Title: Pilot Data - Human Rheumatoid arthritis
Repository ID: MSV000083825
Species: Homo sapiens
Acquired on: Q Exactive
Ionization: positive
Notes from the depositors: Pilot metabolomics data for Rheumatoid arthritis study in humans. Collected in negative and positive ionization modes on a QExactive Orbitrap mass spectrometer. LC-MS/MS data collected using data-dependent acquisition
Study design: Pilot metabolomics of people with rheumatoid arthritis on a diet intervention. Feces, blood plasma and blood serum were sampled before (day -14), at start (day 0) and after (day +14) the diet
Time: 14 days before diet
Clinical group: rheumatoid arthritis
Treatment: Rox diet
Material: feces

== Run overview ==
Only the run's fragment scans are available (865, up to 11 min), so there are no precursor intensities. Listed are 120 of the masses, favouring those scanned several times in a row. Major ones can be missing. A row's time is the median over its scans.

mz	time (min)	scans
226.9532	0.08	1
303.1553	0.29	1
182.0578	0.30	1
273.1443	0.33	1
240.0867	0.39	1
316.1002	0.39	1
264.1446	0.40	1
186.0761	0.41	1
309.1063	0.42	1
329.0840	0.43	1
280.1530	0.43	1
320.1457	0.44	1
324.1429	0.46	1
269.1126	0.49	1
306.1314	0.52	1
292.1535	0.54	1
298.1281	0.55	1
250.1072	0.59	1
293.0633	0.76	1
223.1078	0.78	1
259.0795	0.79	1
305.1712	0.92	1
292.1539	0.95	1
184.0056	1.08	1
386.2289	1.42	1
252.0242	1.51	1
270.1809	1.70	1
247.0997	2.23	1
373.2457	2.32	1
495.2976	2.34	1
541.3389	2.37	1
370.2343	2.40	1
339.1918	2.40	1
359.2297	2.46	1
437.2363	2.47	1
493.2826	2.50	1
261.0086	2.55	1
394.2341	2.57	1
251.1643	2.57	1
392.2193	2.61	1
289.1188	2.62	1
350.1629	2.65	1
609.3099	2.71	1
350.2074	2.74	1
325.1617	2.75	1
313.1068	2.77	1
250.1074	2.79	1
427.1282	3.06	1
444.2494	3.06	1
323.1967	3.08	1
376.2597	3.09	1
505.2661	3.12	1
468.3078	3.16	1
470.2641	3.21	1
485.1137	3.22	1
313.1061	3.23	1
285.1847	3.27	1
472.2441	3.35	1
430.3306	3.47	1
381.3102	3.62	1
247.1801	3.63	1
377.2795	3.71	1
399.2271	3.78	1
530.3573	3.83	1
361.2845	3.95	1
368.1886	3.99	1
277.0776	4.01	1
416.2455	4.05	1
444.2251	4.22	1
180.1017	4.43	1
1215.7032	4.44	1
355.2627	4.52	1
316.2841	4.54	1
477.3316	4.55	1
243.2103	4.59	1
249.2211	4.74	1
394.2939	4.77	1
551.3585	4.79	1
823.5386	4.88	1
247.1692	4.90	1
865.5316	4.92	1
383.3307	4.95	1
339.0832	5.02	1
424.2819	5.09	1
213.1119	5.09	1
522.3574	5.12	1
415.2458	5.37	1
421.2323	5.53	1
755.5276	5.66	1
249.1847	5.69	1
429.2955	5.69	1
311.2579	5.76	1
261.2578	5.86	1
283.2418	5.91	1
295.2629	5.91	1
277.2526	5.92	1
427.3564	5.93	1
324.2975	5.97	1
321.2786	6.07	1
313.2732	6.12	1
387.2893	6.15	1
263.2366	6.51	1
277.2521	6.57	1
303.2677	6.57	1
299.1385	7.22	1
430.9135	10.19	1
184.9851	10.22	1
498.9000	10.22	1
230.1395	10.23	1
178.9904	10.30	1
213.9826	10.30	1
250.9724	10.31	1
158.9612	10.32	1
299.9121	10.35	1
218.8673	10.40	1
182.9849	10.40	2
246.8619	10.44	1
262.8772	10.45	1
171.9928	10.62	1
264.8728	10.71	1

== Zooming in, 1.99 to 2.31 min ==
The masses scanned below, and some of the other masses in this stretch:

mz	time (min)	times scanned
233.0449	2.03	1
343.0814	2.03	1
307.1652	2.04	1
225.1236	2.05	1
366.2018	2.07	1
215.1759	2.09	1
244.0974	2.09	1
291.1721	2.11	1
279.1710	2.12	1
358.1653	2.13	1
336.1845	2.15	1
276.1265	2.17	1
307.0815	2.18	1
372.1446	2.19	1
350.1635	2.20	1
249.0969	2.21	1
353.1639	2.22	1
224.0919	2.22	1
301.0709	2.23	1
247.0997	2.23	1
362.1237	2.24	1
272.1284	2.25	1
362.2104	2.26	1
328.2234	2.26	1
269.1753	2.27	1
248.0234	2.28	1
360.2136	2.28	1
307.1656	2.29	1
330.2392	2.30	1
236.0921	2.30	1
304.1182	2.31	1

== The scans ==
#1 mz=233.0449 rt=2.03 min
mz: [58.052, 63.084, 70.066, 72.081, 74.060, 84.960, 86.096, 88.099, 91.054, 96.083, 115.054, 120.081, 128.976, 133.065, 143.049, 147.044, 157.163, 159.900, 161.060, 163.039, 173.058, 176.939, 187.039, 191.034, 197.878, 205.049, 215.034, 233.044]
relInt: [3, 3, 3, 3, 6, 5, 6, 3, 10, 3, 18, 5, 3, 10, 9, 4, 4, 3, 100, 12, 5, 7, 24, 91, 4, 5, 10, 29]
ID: Ion formula C12H9O5+; adduct and structure open.
Peak formulas, by exact mass: 115.054 C9H7+; 133.065 C9H9O+; 143.049 C10H7O+; 147.044 C9H7O2+; 161.060 C10H9O2+; 163.039 C9H7O3+; 187.039 C11H7O3+; 191.034 C10H7O4+; 215.034 C12H7O4+; 233.044 C12H9O5+ (precursor)

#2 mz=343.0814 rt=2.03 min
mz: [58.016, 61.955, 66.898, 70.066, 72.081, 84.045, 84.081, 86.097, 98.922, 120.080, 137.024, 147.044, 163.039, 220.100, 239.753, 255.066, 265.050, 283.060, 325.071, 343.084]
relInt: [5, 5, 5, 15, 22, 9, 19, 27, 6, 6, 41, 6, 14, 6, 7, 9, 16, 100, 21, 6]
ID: Neutral losses: H2O to 325.071, C2H4O2 to 283.060. Small ions: 120.080 C8H10N+, 86.097 C5H12N+, 84.081 C5H10N+, 84.045 C4H6NO+, 72.081 C4H10N+, 70.066 C4H8N+.

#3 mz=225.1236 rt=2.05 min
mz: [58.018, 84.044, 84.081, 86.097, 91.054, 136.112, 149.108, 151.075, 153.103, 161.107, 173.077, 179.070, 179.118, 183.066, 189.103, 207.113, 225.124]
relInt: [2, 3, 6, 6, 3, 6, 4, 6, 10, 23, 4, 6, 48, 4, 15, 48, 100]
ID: Ion formula C11H17N2O3+; adduct and structure open.
Peak formulas, by exact mass: 84.044 C4H6NO+; 84.081 C5H10N+; 86.097 C5H12N+; 91.054 C7H7+; 136.112 C9H14N+; 149.108 C9H13N2+; 151.075 C9H11O2+; 153.103 C8H13N2O+; 161.107 C10H13N2+; 179.070 C10H11O3+; 179.118 C10H15N2O+; 189.103 C11H13N2O+; 207.113 C11H15N2O2+; 225.124 C11H17N2O3+ (precursor)

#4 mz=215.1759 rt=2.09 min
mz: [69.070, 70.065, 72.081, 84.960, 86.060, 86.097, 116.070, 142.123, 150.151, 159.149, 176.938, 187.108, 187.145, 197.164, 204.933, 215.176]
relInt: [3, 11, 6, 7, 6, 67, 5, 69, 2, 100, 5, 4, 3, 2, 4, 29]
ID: [M+H]+ of C11H22N2O2, probably N-[5-(propanoylamino)pentyl]propanamide, CCC(=O)NCCCCCNC(=O)CC.
Candidates for C11H22N2O2 [M+H]+, with the chance of each: N-[5-(propanoylamino)pentyl]propanamide, CCC(=O)NCCCCCNC(=O)CC 0.74; not listed 0.26
Peak formulas, by exact mass: 70.065 C4H8N+; 72.081 C4H10N+; 86.060 C4H8NO+; 86.097 C5H12N+; 116.070 C5H10NO2+; 142.123 C8H16NO+; 159.149 C8H19N2O+; 215.176 C11H23N2O2+ (precursor)

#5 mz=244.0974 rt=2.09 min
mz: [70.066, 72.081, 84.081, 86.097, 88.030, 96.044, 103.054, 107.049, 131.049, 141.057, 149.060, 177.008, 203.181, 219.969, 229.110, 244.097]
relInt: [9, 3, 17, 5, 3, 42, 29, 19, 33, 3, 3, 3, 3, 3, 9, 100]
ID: Ion formula C14H14NO3+; adduct and structure open.
Peak formulas, by exact mass: 70.066 C4H8N+; 96.044 C5H6NO+; 103.054 C8H7+; 107.049 C7H7O+; 131.049 C9H7O+; 149.060 C9H9O2+; 244.097 C14H14NO3+ (precursor)

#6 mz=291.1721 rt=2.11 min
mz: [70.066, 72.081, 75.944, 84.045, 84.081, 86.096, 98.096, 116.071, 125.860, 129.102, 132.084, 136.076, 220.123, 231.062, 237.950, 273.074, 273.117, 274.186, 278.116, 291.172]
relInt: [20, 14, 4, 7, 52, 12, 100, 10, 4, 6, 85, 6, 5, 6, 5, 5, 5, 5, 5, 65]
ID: Small ions: 136.076 C8H10NO+, 129.102 C6H13N2O+, 116.071 C5H10NO2+, 98.096 C6H12N+, 86.096 C5H12N+, 84.081 C5H10N+, 84.045 C4H6NO+, 72.081 C4H10N+, 70.066 C4H8N+.

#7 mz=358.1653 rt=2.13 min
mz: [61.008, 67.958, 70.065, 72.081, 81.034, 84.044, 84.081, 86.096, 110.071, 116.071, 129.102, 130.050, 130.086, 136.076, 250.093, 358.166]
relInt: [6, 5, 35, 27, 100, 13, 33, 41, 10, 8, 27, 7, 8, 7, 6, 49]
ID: Best structure, with high confidence: Hydroxychloroquine, CCN(CCO)CCCC(C)Nc1ccnc2cc(Cl)ccc12 (C18H26ClN3O, [M+Na]+). This ion alone may not settle the call.
Peak formulas, by exact mass: 70.065 C4H8N+; 72.081 C4H10N+; 81.034 C5H5O+; 84.044 C4H6NO+; 84.081 C5H10N+; 86.096 C5H12N+; 110.071 C5H8N3+; 129.102 C6H13N2O+; 136.076 C8H10NO+; 358.166 C18H26ClN3NaO+ (precursor)

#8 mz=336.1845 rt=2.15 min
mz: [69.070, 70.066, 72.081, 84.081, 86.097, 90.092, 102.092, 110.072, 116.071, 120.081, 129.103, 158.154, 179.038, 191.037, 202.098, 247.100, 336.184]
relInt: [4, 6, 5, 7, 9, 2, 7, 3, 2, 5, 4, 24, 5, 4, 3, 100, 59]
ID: Elutes with scan 7, and together they fit one molecule, C18H26ClN3O, as [M+Na]+ there and [M+H]+ here. Hydroxychloroquine, C18H26ClN3O, [M+H]+, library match (level 2). SMILES CCN(CCO)CCCC(C)Nc1ccnc2cc(Cl)ccc12.
Peak formulas, by exact mass: 69.070 C5H9+; 84.081 C5H10N+; 90.092 C4H12NO+; 102.092 C5H12NO+; 158.154 C9H20NO+; 179.038 C9H8ClN2+; 191.037 C10H8ClN2+; 247.100 C14H16ClN2+; 336.184 C18H27ClN3O+ (precursor)

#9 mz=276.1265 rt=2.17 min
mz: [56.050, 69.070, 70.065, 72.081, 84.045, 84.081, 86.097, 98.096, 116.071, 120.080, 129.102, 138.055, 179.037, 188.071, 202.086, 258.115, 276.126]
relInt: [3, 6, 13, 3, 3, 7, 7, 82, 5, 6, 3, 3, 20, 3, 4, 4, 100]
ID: Likely formula C15H18ClN3 ([M+H]+, ion C15H19ClN3+).
Candidates for C15H18ClN3 [M+H]+, with the chance of each: N-(azepan-4-yl)-7-chloroquinolin-4-amine, Clc1ccc2c(NC3CCCNCC3)ccnc2c1 0.14; 7-chloro-N-(4-methylpiperidin-4-yl)quinolin-4-amine, CC1(Nc2ccnc3cc(Cl)ccc23)CCNCC1 0.04; not listed 0.82
Peak formulas, by exact mass: 69.070 C5H9+; 70.065 C4H8N+; 84.081 C5H10N+; 86.097 C5H12N+; 98.096 C6H12N+; 120.080 C8H10N+; 179.037 C9H8ClN2+; 276.126 C15H19ClN3+ (precursor)

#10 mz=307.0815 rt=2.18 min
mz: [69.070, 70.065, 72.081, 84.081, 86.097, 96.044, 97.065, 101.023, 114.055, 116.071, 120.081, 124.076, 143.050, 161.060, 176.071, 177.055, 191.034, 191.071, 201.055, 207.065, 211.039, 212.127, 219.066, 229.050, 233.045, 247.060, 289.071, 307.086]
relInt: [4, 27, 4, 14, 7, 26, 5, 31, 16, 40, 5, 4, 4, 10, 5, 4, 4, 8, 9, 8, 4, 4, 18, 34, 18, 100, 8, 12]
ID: Ranked ion formulas (unconfirmed): C12H17N2NaO4P+, score 0.37. Neutral losses: C2H4O2 to 247.060. Small ions: 116.071 C5H10NO2+, 114.055 C5H8NO2+, 101.023 C4H5O3+, 96.044 C5H6NO+, 86.097 C5H12N+, 84.081 C5H10N+, 70.065 C4H8N+.

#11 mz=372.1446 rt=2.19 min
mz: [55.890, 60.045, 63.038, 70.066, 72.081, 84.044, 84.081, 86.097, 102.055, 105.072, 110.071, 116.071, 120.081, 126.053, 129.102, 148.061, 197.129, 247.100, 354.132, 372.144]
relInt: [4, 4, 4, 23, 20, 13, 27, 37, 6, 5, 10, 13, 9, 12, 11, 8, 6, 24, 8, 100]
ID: Likely formula C18H24ClN3O2 ([M+Na]+, ion C18H24ClN3NaO2+). This ion alone may not settle the call.
Peak formulas, by exact mass: 60.045 C2H6NO+; 70.066 C4H8N+; 72.081 C4H10N+; 84.044 C4H6NO+; 84.081 C5H10N+; 86.097 C5H12N+; 102.055 C4H8NO2+; 110.071 C5H8N3+; 116.071 C5H10NO2+; 120.081 C8H10N+; 126.053 C4H9NNaO2+; 129.102 C6H13N2O+; 247.100 C14H16ClN2+; 372.144 C18H24ClN3NaO2+ (precursor)

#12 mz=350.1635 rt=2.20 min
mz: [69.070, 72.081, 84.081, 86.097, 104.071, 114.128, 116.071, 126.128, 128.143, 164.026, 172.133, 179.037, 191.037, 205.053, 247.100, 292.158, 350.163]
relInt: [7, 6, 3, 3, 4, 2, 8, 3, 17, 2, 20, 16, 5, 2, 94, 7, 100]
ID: Appears at about the same time as scan 11, and the two masses fit one molecule, C18H24ClN3O2, as [M+Na]+ there and [M+H]+ here. So this ion is probably C18H25ClN3O2+.
Candidates for C18H24ClN3O2 [M+H]+, with the chance of each: CCN(CCCC(C)Nc1ccnc2cc(Cl)ccc12)CC(=O)O (in silico) 0.19; not listed 0.81
Peak formulas, by exact mass: 69.070 C5H9+; 72.081 C4H10N+; 116.071 C5H10NO2+; 128.143 C8H18N+; 172.133 C9H18NO2+; 179.037 C9H8ClN2+; 191.037 C10H8ClN2+; 247.100 C14H16ClN2+; 292.158 C16H23ClN3+; 350.163 C18H25ClN3O2+ (precursor)

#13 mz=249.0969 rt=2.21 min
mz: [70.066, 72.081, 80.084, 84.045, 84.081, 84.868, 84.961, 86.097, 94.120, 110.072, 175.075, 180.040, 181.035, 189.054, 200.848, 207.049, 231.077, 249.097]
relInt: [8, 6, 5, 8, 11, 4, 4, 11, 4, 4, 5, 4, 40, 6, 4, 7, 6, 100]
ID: Neutral losses: C3H6 to 207.049, C5H8 to 181.035. Small ions: 86.097 C5H12N+, 84.081 C5H10N+, 84.045 C4H6NO+, 72.081 C4H10N+, 70.066 C4H8N+.

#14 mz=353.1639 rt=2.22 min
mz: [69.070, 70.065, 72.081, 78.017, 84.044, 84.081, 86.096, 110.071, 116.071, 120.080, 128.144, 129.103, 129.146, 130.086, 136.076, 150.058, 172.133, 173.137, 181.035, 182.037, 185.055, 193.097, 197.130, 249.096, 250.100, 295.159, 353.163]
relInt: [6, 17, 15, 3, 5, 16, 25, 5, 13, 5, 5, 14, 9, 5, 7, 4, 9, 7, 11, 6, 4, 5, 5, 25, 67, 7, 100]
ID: Small ions: 172.133 C9H18NO2+, 136.076 C8H10NO+, 129.103 C6H13N2O+, 128.144 C8H18N+, 120.080 C8H10N+, 116.071 C5H10NO2+, 110.071 C5H8N3+, 86.096 C5H12N+, 84.081 C5H10N+, 84.044 C4H6NO+, 72.081 C4H10N+, 70.065 C4H8N+, 69.070 C5H9+.

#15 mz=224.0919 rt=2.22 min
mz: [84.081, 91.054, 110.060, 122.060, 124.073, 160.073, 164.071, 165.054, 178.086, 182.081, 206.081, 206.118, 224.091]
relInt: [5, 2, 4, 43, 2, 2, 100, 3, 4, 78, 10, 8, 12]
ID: Likely formula C11H13NO4 ([M+H]+, ion C11H14NO4+).
Candidates for C11H13NO4 [M+H]+, with the chance of each: 3-(3-acetamido-4-hydroxyphenyl)propanoic acid, CC(=O)Nc1cc(CCC(=O)O)ccc1O 0.26; not listed 0.74
Peak formulas, by exact mass: 84.081 C5H10N+; 122.060 C7H8NO+; 164.071 C9H10NO2+; 178.086 C10H12NO2+; 182.081 C9H12NO3+; 206.081 C11H12NO3+; 224.091 C11H14NO4+ (precursor)

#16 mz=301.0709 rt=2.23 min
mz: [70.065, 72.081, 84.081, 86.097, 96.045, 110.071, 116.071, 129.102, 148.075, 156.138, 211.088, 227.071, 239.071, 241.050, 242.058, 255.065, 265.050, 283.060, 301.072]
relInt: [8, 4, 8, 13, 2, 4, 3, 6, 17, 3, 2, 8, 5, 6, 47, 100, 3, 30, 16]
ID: Ranked ion formulas (unconfirmed): C9H13N6O4S+, score 0.79; C14H15ClN2NaO2+, score 0.15. Top candidate: [M+H]+ of C9H12N6O4S. Under C9H13N6O4S+: assigned ions: 283.060 C9H11N6O3S+, 255.065 C8H11N6O2S+, 241.050 C7H9N6O2S+, 239.071 C8H11N6OS+, 227.071 C7H11N6OS+, 129.102 C6H13N2O+, 84.081 C5H10N+, 72.081 C4H10N+, 70.065 C4H8N+. Neutral losses: H2O to 283.060, CH2O2 to 255.065.

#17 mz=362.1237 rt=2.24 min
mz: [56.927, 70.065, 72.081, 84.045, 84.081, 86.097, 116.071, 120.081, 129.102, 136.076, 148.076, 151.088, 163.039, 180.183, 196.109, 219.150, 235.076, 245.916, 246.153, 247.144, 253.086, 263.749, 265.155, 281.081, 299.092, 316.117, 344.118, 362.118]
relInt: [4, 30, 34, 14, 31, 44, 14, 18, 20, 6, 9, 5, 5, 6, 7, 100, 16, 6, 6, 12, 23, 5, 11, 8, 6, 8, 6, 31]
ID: Ion formula probably C18H20NO7+.
Peak formulas, by exact mass: 70.065 C4H8N+; 72.081 C4H10N+; 84.045 C4H6NO+; 84.081 C5H10N+; 86.097 C5H12N+; 116.071 C5H10NO2+; 120.081 C8H10N+; 136.076 C8H10NO+; 148.076 C9H10NO+; 163.039 C9H7O3+; 235.076 C16H11O2+; 253.086 C16H13O3+; 281.081 C17H13O4+; 299.092 C17H15O5+; 316.117 C17H18NO5+

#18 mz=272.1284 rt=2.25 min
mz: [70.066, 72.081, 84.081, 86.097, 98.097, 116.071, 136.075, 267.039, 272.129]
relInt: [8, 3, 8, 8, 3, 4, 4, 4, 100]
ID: Ion formula probably C16H18NO3+.
Peak formulas, by exact mass: 70.066 C4H8N+; 72.081 C4H10N+; 84.081 C5H10N+; 86.097 C5H12N+; 98.097 C6H12N+; 116.071 C5H10NO2+; 136.075 C8H10NO+; 272.129 C16H18NO3+ (precursor)

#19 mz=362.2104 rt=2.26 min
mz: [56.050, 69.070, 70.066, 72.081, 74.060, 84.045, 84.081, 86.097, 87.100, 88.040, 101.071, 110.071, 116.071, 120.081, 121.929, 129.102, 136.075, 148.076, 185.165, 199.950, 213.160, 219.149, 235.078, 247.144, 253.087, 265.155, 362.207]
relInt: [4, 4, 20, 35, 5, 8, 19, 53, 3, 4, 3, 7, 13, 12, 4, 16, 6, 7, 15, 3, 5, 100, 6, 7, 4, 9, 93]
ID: Ranked ion formulas (unconfirmed): C16H32N3O4S+, score 0.47. Small ions: 129.102 C6H13N2O+, 120.081 C8H10N+, 116.071 C5H10NO2+, 110.071 C5H8N3+, 86.097 C5H12N+, 84.081 C5H10N+, 84.045 C4H6NO+, 72.081 C4H10N+, 70.066 C4H8N+.

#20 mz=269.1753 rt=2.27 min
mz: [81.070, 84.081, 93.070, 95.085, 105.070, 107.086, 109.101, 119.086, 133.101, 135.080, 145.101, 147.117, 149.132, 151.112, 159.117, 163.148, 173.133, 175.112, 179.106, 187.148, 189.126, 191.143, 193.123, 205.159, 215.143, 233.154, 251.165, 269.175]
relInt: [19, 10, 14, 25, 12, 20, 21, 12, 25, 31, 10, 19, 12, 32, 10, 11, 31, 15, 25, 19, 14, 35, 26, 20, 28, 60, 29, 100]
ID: Neutral losses: H2O to 251.165, 2 H2O to 233.154, 3 H2O to 215.143, CH2O2 + H2O to 205.159. Small ions: 163.148 C12H19+, 151.112 C10H15O+, 149.132 C11H17+, 147.117 C11H15+, 135.080 C9H11O+, 133.101 C10H13+, 119.086 C9H11+, 109.101 C8H13+, 107.086 C8H11+, 105.070 C8H9+, 95.085 C7H11+, 93.070 C7H9+, 84.081 C5H10N+, 81.070 C6H9+.

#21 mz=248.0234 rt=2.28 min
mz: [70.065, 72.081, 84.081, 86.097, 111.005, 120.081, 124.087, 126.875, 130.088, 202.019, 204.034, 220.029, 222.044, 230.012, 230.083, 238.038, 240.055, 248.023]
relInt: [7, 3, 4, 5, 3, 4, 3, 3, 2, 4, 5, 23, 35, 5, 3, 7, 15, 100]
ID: Reads as calcium adduct ion (CaC10H10NO4+).

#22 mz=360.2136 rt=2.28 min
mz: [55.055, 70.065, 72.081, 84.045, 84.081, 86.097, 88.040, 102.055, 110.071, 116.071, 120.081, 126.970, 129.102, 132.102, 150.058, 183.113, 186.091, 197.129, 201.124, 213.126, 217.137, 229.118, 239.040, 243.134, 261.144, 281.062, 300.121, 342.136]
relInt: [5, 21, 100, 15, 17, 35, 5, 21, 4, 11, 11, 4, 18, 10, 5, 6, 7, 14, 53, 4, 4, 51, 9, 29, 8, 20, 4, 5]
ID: Likely formula C16H29N3O6 ([M+H]+, ion C16H30N3O6+).
Candidates for C16H29N3O6 [M+H]+, with the chance of each: Val-Glu-Ile, CCC(C)C(NC(=O)C(CCC(=O)O)NC(=O)C(N)C(C)C)C(=O)O 0.07; Glu-Val-Ile, CCC(C)C(NC(=O)C(NC(=O)C(N)CCC(=O)O)C(C)C)C(=O)O 0.03; not listed 0.90
Peak formulas, by exact mass: 55.055 C4H7+; 70.065 C4H8N+; 72.081 C4H10N+; 84.045 C4H6NO+; 84.081 C5H10N+; 86.097 C5H12N+; 88.040 C3H6NO2+; 102.055 C4H8NO2+; 110.071 C5H8N3+; 116.071 C5H10NO2+; 120.081 C8H10N+; 129.102 C6H13N2O+; 132.102 C6H14NO2+; 183.113 C9H15N2O2+; 186.091 C12H12NO+; 197.129 C10H17N2O2+; 201.124 C9H17N2O3+; 229.118 C10H17N2O4+; 243.134 C11H19N2O4+; 261.144 C11H21N2O5+

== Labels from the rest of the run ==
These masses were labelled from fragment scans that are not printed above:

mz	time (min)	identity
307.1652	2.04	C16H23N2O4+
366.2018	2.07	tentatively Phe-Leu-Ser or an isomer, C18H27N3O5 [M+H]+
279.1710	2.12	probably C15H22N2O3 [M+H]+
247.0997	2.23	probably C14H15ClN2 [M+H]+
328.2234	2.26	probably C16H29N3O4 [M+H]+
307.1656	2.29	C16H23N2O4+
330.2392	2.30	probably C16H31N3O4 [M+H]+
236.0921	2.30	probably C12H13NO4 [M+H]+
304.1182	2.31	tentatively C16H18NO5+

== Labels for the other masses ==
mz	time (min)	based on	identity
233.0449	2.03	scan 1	C12H9O5+
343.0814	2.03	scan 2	no label
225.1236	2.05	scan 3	C11H17N2O3+
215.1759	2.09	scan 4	likely N-[5-(propanoylamino)pentyl]propanamide, C11H22N2O2 [M+H]+, usually a lab contaminant
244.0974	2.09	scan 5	C14H14NO3+
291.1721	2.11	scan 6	no label
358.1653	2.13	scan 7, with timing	probably [M+Na]+ of the molecule that gives 336.1845 (putatively Hydroxychloroquine)
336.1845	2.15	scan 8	putatively Hydroxychloroquine, C18H26ClN3O [M+H]+
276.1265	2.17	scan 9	probably C15H18ClN3 [M+H]+
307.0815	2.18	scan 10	no label
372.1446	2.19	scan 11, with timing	probably [M+Na]+ of the molecule that gives 350.1635 (C18H24ClN3O2)
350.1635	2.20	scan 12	probably C18H24ClN3O2 [M+H]+
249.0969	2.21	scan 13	no label
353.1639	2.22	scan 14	no label
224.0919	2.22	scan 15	probably C11H13NO4 [M+H]+
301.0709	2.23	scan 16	no label
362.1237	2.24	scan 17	tentatively C18H20NO7+
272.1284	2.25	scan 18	tentatively C16H18NO3+
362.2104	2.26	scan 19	no label
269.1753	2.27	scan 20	no label
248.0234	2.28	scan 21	probably a calcium adduct ion
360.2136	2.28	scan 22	probably C16H29N3O6 [M+H]+

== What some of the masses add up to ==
- At 2.15 min, 2 masses probably come from one molecule, putatively Hydroxychloroquine (C18H26ClN3O): 336.1845 [M+H]+ and 358.1653 [M+Na]+.
- At 2.20 min, 2 masses probably come from one molecule, C18H24ClN3O2: 350.1635 [M+H]+ and 372.1446 [M+Na]+.